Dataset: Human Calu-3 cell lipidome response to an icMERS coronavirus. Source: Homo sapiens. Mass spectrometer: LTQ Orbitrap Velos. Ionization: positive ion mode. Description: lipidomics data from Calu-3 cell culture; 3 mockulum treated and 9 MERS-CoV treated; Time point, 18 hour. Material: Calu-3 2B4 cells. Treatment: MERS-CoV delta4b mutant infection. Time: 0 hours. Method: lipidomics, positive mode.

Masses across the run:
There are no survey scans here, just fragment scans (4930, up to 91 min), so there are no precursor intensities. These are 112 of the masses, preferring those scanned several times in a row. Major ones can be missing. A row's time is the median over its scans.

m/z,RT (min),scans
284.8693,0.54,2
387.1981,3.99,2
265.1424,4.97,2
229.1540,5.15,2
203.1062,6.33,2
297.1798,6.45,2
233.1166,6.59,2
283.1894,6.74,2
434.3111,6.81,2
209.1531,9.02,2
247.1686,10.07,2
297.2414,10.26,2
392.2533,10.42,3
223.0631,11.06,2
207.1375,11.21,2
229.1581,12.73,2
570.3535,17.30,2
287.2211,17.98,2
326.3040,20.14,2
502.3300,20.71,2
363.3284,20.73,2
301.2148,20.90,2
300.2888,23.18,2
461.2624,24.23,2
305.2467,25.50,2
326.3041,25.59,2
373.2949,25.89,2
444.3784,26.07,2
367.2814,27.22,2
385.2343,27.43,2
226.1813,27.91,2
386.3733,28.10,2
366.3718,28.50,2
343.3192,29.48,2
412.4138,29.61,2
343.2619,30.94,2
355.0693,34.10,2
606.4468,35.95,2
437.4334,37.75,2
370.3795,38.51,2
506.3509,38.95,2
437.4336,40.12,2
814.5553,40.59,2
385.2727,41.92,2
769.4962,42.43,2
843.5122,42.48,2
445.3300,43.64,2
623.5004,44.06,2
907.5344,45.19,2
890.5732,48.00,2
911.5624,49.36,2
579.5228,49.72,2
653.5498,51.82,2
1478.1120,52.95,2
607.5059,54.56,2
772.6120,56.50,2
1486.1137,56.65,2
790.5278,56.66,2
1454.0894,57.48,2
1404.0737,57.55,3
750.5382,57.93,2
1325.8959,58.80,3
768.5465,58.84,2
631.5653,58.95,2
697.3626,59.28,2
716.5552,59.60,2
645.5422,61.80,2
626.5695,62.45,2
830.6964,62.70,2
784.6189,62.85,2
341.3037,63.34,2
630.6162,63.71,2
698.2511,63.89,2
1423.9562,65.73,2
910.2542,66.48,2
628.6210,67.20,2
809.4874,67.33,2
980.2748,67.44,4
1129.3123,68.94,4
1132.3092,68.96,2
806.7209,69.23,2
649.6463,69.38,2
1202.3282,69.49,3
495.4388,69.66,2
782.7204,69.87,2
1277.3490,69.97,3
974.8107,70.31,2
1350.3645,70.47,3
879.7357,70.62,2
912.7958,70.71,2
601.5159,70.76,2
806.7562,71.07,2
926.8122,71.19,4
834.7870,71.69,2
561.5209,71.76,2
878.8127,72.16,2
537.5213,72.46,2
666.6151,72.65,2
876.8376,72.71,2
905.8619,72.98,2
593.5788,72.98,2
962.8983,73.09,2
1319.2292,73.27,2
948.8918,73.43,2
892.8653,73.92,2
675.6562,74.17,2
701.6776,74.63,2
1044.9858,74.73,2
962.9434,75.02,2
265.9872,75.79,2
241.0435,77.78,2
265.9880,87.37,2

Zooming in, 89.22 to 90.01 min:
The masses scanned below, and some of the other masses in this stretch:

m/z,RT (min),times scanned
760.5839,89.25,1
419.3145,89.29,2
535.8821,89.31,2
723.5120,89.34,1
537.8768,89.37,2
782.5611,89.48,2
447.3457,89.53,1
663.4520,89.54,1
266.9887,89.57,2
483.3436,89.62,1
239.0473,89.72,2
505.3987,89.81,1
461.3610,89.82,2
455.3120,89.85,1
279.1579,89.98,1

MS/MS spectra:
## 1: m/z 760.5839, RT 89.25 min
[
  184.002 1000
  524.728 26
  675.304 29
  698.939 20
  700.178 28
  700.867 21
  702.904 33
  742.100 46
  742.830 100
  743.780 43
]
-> Ion formula probably C42H83NO8P+. A better scan would help confirm this.

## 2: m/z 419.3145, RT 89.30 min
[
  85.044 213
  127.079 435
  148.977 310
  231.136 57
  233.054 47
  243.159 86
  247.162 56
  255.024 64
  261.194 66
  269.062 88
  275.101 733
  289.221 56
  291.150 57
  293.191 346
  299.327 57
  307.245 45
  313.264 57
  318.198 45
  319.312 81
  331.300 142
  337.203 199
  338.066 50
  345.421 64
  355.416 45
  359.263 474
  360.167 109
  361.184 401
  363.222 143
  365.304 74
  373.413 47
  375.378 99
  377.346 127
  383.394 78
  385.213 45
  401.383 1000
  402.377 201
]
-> The ion is C26H43O4+. A better scan would help confirm this. Some main peaks are unassigned, so the spectrum may be mixed.

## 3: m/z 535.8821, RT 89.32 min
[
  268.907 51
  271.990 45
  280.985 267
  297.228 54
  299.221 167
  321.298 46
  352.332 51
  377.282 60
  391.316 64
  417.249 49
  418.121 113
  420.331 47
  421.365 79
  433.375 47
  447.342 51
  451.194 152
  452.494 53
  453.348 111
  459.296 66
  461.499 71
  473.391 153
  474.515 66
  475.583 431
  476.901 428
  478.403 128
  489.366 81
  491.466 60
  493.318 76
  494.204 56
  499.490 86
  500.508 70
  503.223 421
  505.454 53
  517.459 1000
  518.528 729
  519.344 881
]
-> Likely siloxane background ion. A better scan would help confirm this.

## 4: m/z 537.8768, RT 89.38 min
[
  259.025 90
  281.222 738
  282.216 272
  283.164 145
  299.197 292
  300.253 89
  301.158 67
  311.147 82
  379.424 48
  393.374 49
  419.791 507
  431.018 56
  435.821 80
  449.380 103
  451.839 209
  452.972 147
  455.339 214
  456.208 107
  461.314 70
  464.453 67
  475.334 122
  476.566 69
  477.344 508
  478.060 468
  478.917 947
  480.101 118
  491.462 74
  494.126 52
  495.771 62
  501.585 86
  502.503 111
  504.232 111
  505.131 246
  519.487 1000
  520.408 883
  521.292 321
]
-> Likely inorganic or metal-containing ion. A better scan would help confirm this.

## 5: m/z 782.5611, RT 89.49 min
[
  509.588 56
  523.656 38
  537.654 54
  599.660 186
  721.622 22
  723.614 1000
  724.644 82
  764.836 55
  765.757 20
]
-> The ion is C42H82NNaO8P+. A better scan would help confirm this. Some main peaks are unassigned, so the spectrum may be mixed.

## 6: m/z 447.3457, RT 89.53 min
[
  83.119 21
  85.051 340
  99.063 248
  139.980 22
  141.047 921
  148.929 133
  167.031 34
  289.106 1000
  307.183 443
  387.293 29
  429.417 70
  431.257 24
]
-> Ion formula probably C28H47O4+. A better scan would help confirm this. Some main peaks are unassigned, so the spectrum may be mixed.

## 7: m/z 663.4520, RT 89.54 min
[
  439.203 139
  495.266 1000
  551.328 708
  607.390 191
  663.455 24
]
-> Tentatively Tris(2,4-di-tert-butylphenyl)phosphate, CC(C)(C)c1ccc(OP(=O)(Oc2ccc(C(C)(C)C)cc2C(C)(C)C)Oc2ccc(C(C)(C)C)cc2C(C)(C)C)c(C(C)(C)C)c1 (C42H63O4P, [M+H]+). Likely class: Organic phosphoric acids and derivatives.
Chance of each structure for C42H63O4P [M+H]+: Tris(2,4-di-tert-butylphenyl)phosphate, CC(C)(C)c1ccc(OP(=O)(Oc2ccc(C(C)(C)C)cc2C(C)(C)C)Oc2ccc(C(C)(C)C)cc2C(C)(C)C)c(C(C)(C)C)c1 (54%) | tris(3,5-ditert-butylphenyl) phosphate, CC(C)(C)c1cc(OP(=O)(Oc2cc(C(C)(C)C)cc(C(C)(C)C)c2)Oc2cc(C(C)(C)C)cc(C(C)(C)C)c2)cc(C(C)(C)C)c1 (4%) | not listed (42%)
Annotated peaks: 663.455 C42H64O4P+ (precursor) | 607.390 C38H56O4P+ | 551.328 C34H48O4P+ | 495.266 C30H40O4P+ | 439.203 C26H32O4P+

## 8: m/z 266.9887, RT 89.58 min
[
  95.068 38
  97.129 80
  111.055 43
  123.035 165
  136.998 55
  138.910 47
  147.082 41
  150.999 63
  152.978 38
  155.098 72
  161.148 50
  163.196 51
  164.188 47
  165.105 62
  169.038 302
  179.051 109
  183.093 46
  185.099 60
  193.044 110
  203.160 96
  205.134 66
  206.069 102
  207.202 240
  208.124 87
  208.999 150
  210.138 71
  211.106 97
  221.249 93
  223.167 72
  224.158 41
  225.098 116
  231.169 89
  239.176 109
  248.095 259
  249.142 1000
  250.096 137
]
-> Likely inorganic or metal-containing ion. A better scan would help confirm this.

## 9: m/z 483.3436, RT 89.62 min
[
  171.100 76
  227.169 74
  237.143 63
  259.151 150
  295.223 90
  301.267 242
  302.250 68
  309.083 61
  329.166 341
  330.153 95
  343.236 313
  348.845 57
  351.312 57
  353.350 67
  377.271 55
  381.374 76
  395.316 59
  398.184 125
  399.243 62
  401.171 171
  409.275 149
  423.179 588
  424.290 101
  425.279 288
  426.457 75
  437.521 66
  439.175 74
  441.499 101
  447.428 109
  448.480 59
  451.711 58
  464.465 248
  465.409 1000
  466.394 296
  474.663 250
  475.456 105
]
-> Ion formula probably C29H48NaO4+. A better scan would help confirm this.

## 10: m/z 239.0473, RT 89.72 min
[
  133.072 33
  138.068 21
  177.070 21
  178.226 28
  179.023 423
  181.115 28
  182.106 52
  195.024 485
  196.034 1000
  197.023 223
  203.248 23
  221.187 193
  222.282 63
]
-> Likely inorganic or metal-containing ion. A better scan would help confirm this.

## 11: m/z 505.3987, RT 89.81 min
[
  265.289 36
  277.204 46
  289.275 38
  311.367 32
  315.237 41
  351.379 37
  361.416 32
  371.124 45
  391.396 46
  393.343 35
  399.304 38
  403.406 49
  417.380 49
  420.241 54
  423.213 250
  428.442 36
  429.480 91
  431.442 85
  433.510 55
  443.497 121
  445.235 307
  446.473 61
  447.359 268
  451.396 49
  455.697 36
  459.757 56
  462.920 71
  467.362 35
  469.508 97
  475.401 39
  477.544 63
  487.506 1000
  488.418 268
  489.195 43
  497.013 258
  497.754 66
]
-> Ion formula probably C30H53N2O4+. A better scan would help confirm this. Some main peaks are unassigned, so the spectrum may be mixed.

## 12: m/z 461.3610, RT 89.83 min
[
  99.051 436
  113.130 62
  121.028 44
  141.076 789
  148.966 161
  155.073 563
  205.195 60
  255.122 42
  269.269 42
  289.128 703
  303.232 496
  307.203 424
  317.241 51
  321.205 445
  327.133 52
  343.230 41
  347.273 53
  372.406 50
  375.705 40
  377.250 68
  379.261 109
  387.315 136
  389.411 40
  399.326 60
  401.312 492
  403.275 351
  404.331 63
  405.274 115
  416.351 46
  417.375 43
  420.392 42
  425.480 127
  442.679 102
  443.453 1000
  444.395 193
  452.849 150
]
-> Ion formula probably C29H49O4+. Some main peaks are unassigned, so the spectrum may be mixed.

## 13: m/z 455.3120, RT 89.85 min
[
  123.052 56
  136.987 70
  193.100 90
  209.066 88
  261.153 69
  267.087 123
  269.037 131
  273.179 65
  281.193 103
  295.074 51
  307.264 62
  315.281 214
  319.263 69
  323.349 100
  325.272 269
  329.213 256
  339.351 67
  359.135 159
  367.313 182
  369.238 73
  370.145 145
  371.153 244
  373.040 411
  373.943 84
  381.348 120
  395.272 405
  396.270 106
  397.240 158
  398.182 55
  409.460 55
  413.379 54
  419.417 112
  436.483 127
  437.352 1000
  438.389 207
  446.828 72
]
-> Ion formula probably C27H44NaO4+. A better scan would help confirm this.

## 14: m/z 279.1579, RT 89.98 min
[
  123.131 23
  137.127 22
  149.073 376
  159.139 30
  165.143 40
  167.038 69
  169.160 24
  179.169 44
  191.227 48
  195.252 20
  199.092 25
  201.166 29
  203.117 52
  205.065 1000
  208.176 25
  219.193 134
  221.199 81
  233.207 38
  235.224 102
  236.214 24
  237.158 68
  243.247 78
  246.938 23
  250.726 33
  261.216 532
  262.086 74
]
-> The ion is C16H23O4+. A better scan would help confirm this. Some main peaks are unassigned, so the spectrum may be mixed.

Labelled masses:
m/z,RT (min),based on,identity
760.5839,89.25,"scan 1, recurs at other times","tentatively C42H83NO8P+ (perhaps background, or a peak's tail)"
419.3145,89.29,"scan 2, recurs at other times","probably C26H43O4+ (the spectrum may be mixed) (perhaps background, or a peak's tail)"
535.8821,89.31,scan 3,probably a siloxane background ion
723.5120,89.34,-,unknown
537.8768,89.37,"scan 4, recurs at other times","probably an inorganic or metal-containing ion (perhaps background, or a peak's tail)"
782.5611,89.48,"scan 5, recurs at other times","probably C42H82NNaO8P+ (the spectrum may be mixed) (perhaps background, or a peak's tail)"
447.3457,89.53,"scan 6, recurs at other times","tentatively C28H47O4+ (the spectrum may be mixed) (perhaps background, or a peak's tail)"
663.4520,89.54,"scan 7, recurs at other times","tentatively Tris(2,4-di-tert-butylphenyl)phosphate, C42H63O4P [M+H]+, usually a lab contaminant (perhaps background, or a peak's tail)"
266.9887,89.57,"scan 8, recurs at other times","probably an inorganic or metal-containing ion (perhaps background, or a peak's tail)"
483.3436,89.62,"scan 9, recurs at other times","tentatively C29H48NaO4+ (perhaps background, or a peak's tail)"
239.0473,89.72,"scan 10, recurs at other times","probably an inorganic or metal-containing ion (perhaps background, or a peak's tail)"
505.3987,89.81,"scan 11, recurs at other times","tentatively C30H53N2O4+ (the spectrum may be mixed) (perhaps background, or a peak's tail)"
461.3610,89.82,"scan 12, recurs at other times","tentatively C29H49O4+ (the spectrum may be mixed) (perhaps background, or a peak's tail)"
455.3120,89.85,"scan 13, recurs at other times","tentatively C27H44NaO4+ (perhaps background, or a peak's tail)"
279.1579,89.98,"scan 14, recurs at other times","probably C16H23O4+ (the spectrum may be mixed) (perhaps background, or a peak's tail)"